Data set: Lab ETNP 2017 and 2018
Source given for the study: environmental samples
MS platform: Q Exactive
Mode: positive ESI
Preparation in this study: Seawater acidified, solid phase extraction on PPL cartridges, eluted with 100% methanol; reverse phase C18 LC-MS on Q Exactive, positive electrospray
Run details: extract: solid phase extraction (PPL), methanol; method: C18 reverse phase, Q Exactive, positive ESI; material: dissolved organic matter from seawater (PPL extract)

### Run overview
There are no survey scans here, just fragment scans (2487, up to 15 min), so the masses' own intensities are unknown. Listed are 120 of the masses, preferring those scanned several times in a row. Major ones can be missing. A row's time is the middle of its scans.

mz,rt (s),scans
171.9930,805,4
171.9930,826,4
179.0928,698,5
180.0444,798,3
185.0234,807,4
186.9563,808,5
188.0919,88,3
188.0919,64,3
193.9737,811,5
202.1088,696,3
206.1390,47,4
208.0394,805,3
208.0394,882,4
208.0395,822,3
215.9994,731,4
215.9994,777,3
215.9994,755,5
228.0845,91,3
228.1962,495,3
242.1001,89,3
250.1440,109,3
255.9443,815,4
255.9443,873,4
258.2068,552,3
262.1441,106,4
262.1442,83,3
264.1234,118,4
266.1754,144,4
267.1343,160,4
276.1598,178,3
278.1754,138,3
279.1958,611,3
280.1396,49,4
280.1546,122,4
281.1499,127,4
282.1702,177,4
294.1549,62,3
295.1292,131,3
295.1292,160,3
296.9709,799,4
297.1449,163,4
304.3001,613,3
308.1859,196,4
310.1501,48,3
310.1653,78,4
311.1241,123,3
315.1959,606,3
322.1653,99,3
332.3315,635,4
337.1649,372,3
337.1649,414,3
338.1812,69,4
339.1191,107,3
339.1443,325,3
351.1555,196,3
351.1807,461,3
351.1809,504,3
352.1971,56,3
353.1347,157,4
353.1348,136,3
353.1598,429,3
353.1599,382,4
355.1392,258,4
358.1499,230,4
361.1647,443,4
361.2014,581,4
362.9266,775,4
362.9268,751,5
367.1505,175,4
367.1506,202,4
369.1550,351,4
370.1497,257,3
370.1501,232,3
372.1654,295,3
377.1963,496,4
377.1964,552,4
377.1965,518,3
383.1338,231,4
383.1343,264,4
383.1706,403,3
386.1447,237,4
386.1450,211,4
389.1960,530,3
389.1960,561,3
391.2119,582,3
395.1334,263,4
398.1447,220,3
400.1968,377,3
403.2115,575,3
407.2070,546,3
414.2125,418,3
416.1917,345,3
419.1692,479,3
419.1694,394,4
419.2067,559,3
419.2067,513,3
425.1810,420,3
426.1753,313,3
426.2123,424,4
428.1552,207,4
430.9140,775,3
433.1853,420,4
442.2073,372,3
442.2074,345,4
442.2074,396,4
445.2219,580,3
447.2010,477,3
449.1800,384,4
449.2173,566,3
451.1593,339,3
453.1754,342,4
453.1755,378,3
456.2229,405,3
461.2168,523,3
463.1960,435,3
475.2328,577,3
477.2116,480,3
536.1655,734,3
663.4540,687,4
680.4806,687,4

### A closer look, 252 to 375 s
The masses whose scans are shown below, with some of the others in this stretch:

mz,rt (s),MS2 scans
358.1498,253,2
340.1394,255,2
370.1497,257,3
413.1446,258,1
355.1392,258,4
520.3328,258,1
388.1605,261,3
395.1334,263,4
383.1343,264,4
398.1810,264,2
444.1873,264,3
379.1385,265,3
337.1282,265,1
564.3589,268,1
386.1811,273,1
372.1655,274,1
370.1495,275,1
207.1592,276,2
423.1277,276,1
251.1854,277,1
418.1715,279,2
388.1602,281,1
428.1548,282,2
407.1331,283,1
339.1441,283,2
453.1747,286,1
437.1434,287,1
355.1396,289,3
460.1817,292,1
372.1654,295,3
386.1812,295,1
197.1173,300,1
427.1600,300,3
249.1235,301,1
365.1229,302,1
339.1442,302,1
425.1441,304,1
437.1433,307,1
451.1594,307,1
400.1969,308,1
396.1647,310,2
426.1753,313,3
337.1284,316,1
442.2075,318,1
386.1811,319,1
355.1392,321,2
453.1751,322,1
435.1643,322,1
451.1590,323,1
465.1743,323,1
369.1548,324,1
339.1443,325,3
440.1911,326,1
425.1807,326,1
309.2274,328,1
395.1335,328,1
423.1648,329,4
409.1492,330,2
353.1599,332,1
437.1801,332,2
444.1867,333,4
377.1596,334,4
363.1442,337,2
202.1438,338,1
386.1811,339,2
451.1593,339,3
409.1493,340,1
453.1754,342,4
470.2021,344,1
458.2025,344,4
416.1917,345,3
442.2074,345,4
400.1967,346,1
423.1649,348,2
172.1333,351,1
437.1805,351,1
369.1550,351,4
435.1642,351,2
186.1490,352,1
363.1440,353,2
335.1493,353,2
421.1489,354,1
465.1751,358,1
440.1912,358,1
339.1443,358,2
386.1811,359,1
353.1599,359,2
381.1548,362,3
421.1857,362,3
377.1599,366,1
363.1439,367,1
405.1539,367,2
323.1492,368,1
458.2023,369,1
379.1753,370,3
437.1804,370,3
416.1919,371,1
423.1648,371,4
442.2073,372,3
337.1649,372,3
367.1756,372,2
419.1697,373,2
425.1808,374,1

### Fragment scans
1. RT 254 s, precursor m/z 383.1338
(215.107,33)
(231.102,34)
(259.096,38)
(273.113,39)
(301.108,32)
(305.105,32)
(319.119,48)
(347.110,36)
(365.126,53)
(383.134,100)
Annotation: Mass differences fit CH2O2 + H2O to 319.119. Assigned ions: 319.119 C17H19O6+, 273.113 C16H17O4+, 259.096 C15H15O4+. Ion C18H23O9+, likely [M+H]+ of C18H22O9; structure open.

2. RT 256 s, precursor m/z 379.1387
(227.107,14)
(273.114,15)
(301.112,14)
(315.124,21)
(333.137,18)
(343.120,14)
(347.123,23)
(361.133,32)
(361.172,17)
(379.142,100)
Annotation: Unassigned.

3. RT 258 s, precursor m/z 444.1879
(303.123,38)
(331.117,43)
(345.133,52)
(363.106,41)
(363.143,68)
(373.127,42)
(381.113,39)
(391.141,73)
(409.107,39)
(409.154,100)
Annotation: Fragment formulas: 391.141 C20H23O8+, 363.143 C19H23O7+, 345.133 C19H21O6+, 331.117 C18H19O6+, 303.123 C17H19O5+. Ion formula C20H30NO10+; adduct and structure open.

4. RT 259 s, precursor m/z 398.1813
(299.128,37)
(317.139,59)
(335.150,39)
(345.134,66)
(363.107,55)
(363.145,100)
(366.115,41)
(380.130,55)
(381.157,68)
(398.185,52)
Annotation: Mass differences fit H2O + NH3 to 363.145.

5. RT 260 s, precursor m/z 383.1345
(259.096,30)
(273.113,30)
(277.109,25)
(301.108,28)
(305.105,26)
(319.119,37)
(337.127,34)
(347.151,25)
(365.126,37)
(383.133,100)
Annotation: Mass differences fit CH2O2 + H2O to 319.119. Assigned ions: 337.127 C17H21O7+, 319.119 C17H19O6+, 301.108 C17H17O5+, 273.113 C16H17O4+, 259.096 C15H15O4+. Ion C18H23O9+, likely [M+H]+ of C18H22O9; structure open.

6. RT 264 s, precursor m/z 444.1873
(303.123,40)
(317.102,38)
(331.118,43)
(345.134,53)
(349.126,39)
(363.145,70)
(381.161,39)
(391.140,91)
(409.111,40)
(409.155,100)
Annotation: Fragments: 391.140 C20H23O8+, 363.145 C19H23O7+, 345.134 C19H21O6+, 331.118 C18H19O6+, 317.102 C17H17O6+, 303.123 C17H19O5+. Ion C20H30NO10+, likely [M+NH4]+ of C20H26O10; structure open.

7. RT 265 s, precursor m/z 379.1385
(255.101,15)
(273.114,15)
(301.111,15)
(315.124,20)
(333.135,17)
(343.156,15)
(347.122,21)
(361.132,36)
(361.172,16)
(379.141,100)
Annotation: Mass differences fit CH2O2 + H2O to 315.124. Assigned ions: 315.124 C18H19O5+, 255.101 C16H15O3+. Ion formula C19H23O8+; adduct and structure open.

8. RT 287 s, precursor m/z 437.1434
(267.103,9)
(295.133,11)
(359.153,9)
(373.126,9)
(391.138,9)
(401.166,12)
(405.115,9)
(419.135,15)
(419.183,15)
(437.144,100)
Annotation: Ion formula C21H25O10+; adduct and structure open. May be an in-source fragment.

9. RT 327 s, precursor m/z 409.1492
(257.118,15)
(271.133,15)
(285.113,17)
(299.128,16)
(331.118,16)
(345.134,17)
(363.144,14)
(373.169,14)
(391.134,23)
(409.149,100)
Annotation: Mass differences fit CH2O2 to 363.144, CH2O2 + H2O to 345.134. Ion C20H25O9+, likely [M+H]+ of C20H24O9; structure open.

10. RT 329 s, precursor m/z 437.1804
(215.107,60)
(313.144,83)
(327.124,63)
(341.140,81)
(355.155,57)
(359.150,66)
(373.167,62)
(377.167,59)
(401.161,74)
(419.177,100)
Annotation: Ion C22H29O9+, likely [M+H]+ of C22H28O9; structure open.

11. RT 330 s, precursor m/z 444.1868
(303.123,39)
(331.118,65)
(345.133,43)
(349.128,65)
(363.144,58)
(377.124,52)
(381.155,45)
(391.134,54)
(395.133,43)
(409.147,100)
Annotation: Fragments: 377.124 C19H21O8+, 363.144 C19H23O7+, 349.128 C18H21O7+, 331.118 C18H19O6+. Ion formula C20H30NO10+; adduct and structure open.

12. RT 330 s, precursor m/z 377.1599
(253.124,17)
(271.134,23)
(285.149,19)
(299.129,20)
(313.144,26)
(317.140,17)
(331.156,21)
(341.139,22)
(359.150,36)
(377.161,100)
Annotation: Mass differences fit H2O to 359.150, 2 H2O to 341.139, CH2O2 + H2O to 313.144. Peaks explained: 359.150 C20H23O6+, 313.144 C19H21O4+. Ion C20H25O7+, likely [M+H]+ of C20H24O7; structure open.

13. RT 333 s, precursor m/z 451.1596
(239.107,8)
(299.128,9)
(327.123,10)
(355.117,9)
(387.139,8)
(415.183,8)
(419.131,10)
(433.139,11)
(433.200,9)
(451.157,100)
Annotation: Reads as metal adduct ion.

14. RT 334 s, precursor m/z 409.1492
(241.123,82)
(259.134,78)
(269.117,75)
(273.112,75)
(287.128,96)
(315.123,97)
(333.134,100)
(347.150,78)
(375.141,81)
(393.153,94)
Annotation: Peaks explained: 333.134 C18H21O6+, 315.123 C18H19O5+, 287.128 C17H19O4+. Ion C20H25O9+, likely [M+H]+ of C20H24O9; structure open.

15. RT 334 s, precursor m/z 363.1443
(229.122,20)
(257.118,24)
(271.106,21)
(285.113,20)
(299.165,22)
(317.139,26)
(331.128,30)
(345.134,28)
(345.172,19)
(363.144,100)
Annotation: Mass differences fit H2O to 345.134, CH2O2 to 317.139. Ion C19H23O7+, likely [M+H]+ of C19H22O7; structure open.

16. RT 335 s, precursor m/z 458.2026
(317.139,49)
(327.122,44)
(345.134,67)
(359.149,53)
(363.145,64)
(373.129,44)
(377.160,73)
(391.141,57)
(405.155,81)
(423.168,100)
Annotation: Ion formula C21H32NO10+; adduct and structure open.

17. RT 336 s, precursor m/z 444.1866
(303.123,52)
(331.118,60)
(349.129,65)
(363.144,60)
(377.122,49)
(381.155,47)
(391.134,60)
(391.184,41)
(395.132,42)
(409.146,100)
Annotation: Ion formula C20H30NO10+; adduct and structure open.

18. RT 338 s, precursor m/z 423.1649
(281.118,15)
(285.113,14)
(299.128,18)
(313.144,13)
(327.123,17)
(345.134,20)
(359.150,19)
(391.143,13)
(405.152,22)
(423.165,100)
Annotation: Mass differences fit CH2O2 + H2O to 359.150. Assigned product ions: 359.150 C20H23O6+, 345.134 C19H21O6+. Ion C21H27O9+, likely [M+H]+ of C21H26O9; structure open.

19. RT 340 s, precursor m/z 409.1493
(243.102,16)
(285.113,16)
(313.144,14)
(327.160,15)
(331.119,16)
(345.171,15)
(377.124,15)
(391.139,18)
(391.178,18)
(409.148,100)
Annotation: Mass differences fit H2O to 391.139, CH4O to 377.124. Peaks explained: 391.139 C20H23O8+, 377.124 C19H21O8+, 331.119 C18H19O6+, 313.144 C19H21O4+, 285.113 C17H17O4+, 243.102 C15H15O3+. Ion C20H25O9+, likely [M+H]+ of C20H24O9; structure open.

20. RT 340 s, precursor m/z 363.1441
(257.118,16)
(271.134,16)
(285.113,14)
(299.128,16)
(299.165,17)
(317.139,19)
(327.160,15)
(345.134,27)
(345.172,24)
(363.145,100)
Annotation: Mass differences fit H2O to 345.134, CH2O2 to 317.139, CH2O2 + H2O to 299.128. Peaks explained: 345.134 C19H21O6+, 317.139 C18H21O5+. Ion C19H23O7+, likely [M+H]+ of C19H22O7; structure open.

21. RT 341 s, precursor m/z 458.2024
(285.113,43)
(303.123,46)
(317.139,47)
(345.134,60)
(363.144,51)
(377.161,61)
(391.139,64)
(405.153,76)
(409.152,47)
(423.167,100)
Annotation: Peaks explained: 391.139 C20H23O8+, 377.161 C20H25O7+, 363.144 C19H23O7+, 345.134 C19H21O6+, 317.139 C18H21O5+. Ion C21H32NO10+, likely [M+NH4]+ of C21H28O10; structure open.

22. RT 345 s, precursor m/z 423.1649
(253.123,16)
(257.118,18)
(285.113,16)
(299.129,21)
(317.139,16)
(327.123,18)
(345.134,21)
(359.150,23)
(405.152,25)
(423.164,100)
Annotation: Mass differences fit CH2O2 + H2O to 359.150. Peaks explained: 359.150 C20H23O6+, 345.134 C19H21O6+, 327.123 C19H19O5+, 299.129 C18H19O4+. Ion C21H27O9+, likely [M+H]+ of C21H26O9; structure open.

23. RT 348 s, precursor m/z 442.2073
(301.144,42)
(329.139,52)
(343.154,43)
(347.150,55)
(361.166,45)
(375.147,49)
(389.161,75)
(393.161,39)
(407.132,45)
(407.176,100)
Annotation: Assigned ions: 389.161 C21H25O7+, 361.166 C20H25O6+, 347.150 C19H23O6+, 329.139 C19H21O5+. Ion C21H32NO9+, likely [M+NH4]+ of C21H28O9; structure open.

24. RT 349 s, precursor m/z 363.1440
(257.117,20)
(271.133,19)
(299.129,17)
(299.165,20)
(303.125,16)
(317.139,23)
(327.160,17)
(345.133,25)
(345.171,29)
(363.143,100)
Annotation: Mass differences fit H2O to 345.133, CH2O2 to 317.139, CH2O2 + H2O to 299.129. Fragment formulas: 345.133 C19H21O6+, 317.139 C18H21O5+, 271.133 C17H19O3+, 257.117 C16H17O3+. Ion C19H23O7+, likely [M+H]+ of C19H22O7; structure open.

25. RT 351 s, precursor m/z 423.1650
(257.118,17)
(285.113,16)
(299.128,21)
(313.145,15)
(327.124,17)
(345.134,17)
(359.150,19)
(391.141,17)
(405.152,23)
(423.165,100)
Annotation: Mass differences fit CH2O2 + H2O to 359.150. Peaks explained: 359.150 C20H23O6+, 299.128 C18H19O4+. Ion C21H27O9+, likely [M+H]+ of C21H26O9; structure open.

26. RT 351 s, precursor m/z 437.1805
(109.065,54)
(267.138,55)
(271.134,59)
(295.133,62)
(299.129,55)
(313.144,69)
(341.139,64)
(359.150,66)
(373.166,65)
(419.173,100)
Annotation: Assigned ions: 359.150 C20H23O6+, 313.144 C19H21O4+. Ion C22H29O9+, likely [M+H]+ of C22H28O9; structure open.

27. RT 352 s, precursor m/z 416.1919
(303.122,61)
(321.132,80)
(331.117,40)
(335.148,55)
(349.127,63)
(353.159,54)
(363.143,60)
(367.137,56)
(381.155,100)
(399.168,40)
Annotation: Mass differences fit H2O + NH3 to 381.155. Fragments: 381.155 C19H25O8+, 353.159 C18H25O7+, 335.148 C18H23O6+, 303.122 C17H19O5+. Ion C19H30NO9+, likely [M+NH4]+ of C19H26O9; structure open.

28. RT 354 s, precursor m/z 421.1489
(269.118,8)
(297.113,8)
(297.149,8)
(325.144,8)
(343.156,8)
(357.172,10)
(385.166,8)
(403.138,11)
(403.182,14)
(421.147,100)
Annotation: Mass differences fit H2O to 403.138. Ion formula probably C21H25O9+. A better scan would help confirm this.

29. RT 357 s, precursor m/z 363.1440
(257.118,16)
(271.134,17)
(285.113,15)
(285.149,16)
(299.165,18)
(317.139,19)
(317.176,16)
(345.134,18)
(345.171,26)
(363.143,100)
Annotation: Mass differences fit H2O to 345.134, CH2O2 to 317.139. Peaks explained: 345.134 C19H21O6+, 317.139 C18H21O5+, 285.149 C18H21O3+, 285.113 C17H17O4+, 271.134 C17H19O3+, 257.118 C16H17O3+. Ion C19H23O7+, likely [M+H]+ of C19H22O7; structure open.

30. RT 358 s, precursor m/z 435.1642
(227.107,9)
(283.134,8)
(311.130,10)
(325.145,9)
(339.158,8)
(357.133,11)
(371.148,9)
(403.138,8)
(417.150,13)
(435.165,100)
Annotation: Reads as metal adduct ion.

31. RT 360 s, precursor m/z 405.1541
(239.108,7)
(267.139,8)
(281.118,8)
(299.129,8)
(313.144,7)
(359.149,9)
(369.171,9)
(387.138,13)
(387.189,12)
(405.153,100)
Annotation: Mass differences fit CH2O2 to 359.149. Ion formula probably C21H25O8+. A better scan would help confirm this.

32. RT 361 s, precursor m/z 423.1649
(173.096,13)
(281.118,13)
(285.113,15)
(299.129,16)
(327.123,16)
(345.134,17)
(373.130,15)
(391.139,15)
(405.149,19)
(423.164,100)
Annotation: Mass differences fit CH4O to 391.139. Peaks explained: 391.139 C20H23O8+, 373.130 C20H21O7+, 345.134 C19H21O6+, 327.123 C19H19O5+, 299.129 C18H19O4+, 285.113 C17H17O4+. Ion formula C21H27O9+; adduct and structure open.

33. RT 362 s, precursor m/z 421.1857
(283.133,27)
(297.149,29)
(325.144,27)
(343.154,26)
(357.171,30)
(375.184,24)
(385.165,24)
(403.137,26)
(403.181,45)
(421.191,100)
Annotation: Mass differences fit 2 H2O to 385.165, CH2O2 + H2O to 357.171. Fragment formulas: 385.165 C22H25O6+, 357.171 C21H25O5+, 343.154 C20H23O5+, 325.144 C20H21O4+, 297.149 C19H21O3+, 283.133 C18H19O3+. Ion C22H29O8+, likely [M+H]+ of C22H28O8; structure open.

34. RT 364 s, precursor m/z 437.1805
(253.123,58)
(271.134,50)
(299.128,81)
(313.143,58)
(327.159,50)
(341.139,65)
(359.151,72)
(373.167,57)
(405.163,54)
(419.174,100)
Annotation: Peaks explained: 359.151 C20H23O6+, 341.139 C20H21O5+, 299.128 C18H19O4+. Ion C22H29O9+, likely [M+H]+ of C22H28O9; structure open.

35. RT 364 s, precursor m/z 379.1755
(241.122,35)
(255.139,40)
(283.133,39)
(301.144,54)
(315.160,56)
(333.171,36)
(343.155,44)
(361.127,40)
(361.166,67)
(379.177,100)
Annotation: Mass differences fit 2 H2O to 343.155, CH2O2 to 333.171, CH2O2 + H2O to 315.160. Ion C20H27O7+, likely [M+H]+ of C20H26O7; structure open.

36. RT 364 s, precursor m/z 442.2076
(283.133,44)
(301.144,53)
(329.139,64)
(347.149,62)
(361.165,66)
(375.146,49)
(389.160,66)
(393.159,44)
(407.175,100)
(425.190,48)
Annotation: Assigned ions: 389.160 C21H25O7+, 361.165 C20H25O6+. Ion C21H32NO9+, likely [M+NH4]+ of C21H28O9; structure open.

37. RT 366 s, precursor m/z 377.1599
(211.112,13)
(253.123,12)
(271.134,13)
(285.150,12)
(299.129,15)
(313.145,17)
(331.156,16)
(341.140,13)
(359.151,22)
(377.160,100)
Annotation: Mass differences fit H2O to 359.151, 2 H2O to 341.140, CH2O2 to 331.156. Peaks explained: 359.151 C20H23O6+, 331.156 C19H23O5+, 211.112 C15H15O+. Ion C20H25O7+, likely [M+H]+ of C20H24O7; structure open.
Candidates for C20H24O7 [M+H]+, with the chance of each: Ailanthone, C=C1C(O)C2(O)OCC34C(CC5C(C)=CC(=O)C(O)C5(C)C23)OC(=O)CC14, p=0.07; CC1C(=O)OC2CC34C5CC(C(C)(C)C)C36CC(=O)OC6OC4(C(=O)O5)C21, p=0.05; Shinjudilactone, CC1=CC(=O)C(O)C2(C)C1CC1OC(=O)CC3C(C)C4(O)C(=O)OCC13C42, p=0.05; none of these, p=0.83

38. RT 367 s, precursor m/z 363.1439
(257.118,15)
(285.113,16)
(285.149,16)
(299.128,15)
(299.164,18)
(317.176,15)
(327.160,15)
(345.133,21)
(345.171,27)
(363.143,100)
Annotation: Mass differences fit H2O to 345.133, CH2O2 + H2O to 299.128. Assigned product ions: 345.133 C19H21O6+, 285.149 C18H21O3+, 285.113 C17H17O4+. Ion C19H23O7+, likely [M+H]+ of C19H22O7; structure open.

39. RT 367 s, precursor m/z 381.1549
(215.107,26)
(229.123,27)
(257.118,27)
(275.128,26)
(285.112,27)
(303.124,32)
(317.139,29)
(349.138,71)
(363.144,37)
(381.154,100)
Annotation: Mass differences fit H2O to 363.144, CH2O2 + H2O to 317.139. Assigned product ions: 363.144 C19H23O7+, 303.124 C17H19O5+. Ion C19H25O8+, likely [M+H]+ of C19H24O8; structure open.

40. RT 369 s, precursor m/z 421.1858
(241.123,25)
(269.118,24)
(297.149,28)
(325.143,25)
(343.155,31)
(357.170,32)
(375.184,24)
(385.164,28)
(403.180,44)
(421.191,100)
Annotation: Mass differences fit 2 H2O to 385.164, CH2O2 + H2O to 357.170, C6H12O6 to 241.123. Fragment formulas: 385.164 C22H25O6+, 357.170 C21H25O5+, 343.155 C20H23O5+, 297.149 C19H21O3+. Ion C22H29O8+, likely [M+H]+ of C22H28O8; structure open.

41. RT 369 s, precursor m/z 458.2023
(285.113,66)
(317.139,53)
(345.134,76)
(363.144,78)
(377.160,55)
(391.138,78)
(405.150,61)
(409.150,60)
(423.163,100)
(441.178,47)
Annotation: Peaks explained: 391.138 C20H23O8+, 363.144 C19H23O7+, 345.134 C19H21O6+. Ion C21H32NO10+, likely [M+NH4]+ of C21H28O10; structure open.

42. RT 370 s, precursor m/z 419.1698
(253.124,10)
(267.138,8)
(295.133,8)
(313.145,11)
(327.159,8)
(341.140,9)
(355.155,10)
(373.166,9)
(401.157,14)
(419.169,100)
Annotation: Mass differences fit CH2O2 + H2O to 355.155. Assigned ions: 355.155 C21H23O5+, 341.140 C20H21O5+. Ion formula C22H27O8+; adduct and structure open.

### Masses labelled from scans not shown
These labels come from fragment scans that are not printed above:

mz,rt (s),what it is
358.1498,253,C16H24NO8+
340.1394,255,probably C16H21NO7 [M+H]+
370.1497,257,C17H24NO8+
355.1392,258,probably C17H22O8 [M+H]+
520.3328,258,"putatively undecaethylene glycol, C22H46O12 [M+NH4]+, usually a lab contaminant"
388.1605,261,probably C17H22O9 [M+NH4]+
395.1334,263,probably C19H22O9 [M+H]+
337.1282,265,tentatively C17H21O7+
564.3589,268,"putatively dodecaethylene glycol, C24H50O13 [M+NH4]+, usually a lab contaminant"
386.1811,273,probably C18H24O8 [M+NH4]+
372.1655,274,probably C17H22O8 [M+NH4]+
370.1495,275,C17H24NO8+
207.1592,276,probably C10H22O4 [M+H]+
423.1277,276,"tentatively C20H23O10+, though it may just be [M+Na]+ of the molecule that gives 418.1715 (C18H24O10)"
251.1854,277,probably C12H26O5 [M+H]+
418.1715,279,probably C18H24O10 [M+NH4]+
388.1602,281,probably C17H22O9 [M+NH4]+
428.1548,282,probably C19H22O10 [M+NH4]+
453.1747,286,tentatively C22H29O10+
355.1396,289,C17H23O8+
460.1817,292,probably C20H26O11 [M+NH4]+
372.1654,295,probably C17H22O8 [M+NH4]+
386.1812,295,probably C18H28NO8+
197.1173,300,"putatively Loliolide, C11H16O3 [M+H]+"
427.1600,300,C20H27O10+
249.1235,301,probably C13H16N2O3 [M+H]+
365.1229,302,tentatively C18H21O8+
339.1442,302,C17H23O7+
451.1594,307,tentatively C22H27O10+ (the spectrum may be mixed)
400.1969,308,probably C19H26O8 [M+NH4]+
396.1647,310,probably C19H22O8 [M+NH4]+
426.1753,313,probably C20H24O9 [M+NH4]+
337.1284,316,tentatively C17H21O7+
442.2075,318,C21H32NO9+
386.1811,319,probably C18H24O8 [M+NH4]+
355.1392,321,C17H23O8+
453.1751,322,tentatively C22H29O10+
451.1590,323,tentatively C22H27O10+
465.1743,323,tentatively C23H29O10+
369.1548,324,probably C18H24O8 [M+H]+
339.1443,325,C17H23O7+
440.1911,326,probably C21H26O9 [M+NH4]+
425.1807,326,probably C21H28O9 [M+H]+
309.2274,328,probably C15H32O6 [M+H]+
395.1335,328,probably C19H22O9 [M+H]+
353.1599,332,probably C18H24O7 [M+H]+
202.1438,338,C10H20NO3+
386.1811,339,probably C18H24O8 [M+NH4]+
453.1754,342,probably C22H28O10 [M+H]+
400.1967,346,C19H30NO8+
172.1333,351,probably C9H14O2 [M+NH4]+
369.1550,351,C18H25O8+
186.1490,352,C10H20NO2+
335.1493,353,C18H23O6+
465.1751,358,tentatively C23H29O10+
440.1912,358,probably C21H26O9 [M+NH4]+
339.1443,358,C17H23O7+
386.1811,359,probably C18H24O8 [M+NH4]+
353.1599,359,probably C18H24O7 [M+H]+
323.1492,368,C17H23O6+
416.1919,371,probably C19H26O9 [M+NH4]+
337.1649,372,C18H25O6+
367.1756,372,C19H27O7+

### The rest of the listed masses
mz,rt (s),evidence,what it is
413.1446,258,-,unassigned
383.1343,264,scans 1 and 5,probably C18H22O9 [M+H]+
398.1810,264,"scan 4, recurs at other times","unassigned (perhaps background, or a peak's tail)"
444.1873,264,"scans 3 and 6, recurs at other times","probably C20H26O10 [M+NH4]+ (perhaps background, or a peak's tail)"
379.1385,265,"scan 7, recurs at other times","C19H23O8+ (perhaps background, or a peak's tail)"
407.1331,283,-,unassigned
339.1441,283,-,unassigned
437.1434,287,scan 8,probably C21H25O10+
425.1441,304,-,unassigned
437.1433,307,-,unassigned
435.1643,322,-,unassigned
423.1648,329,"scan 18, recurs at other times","probably C21H26O9 [M+H]+ (perhaps background, or a peak's tail)"
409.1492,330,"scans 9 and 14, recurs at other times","probably C20H24O9 [M+H]+ (perhaps background, or a peak's tail)"
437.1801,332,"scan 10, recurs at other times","probably C22H28O9 [M+H]+ (perhaps background, or a peak's tail)"
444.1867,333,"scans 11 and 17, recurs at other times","C20H30NO10+ (perhaps background, or a peak's tail)"
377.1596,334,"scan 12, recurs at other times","probably C20H24O7 [M+H]+ (perhaps background, or a peak's tail)"
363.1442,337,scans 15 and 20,probably C19H22O7 [M+H]+
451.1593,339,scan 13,probably a metal adduct ion
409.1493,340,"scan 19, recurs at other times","probably C20H24O9 [M+H]+ (perhaps background, or a peak's tail)"
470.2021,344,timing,probably [M+NH4]+ of the molecule that gives 453.1754 (C22H28O10)
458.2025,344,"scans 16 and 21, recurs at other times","probably C21H28O10 [M+NH4]+ (perhaps background, or a peak's tail)"
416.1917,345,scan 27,probably C19H26O9 [M+NH4]+
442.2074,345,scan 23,probably C21H28O9 [M+NH4]+
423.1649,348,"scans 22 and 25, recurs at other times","probably C21H26O9 [M+H]+ (perhaps background, or a peak's tail)"
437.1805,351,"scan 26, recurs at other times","probably C22H28O9 [M+H]+ (perhaps background, or a peak's tail)"
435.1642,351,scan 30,probably a metal adduct ion
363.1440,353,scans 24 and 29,probably C19H22O7 [M+H]+
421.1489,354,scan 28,tentatively C21H25O9+
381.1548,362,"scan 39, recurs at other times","probably C19H24O8 [M+H]+ (perhaps background, or a peak's tail)"
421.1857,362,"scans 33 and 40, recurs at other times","probably C22H28O8 [M+H]+ (perhaps background, or a peak's tail)"
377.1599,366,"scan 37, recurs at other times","probably C20H24O7 [M+H]+ (perhaps background, or a peak's tail)"
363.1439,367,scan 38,probably C19H22O7 [M+H]+
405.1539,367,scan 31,tentatively C21H25O8+
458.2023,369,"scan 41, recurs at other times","probably C21H28O10 [M+NH4]+ (perhaps background, or a peak's tail)"
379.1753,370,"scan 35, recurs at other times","probably C20H26O7 [M+H]+ (perhaps background, or a peak's tail)"
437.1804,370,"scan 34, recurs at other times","probably C22H28O9 [M+H]+ (perhaps background, or a peak's tail)"
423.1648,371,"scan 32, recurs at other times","C21H27O9+ (perhaps background, or a peak's tail)"
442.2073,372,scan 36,probably C21H28O9 [M+NH4]+
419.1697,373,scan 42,C22H27O8+
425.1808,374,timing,probably [M+H]+ of the molecule that gives 442.2073 (C21H28O9)

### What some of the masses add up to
- At 342 s, 2 masses probably come from one molecule, C22H28O10: 453.1754 [M+H]+ and 470.2021 [M+NH4]+.
- At 372 s, 2 masses probably come from one molecule, C21H28O9: 442.2073 [M+NH4]+ and 425.1808 [M+H]+.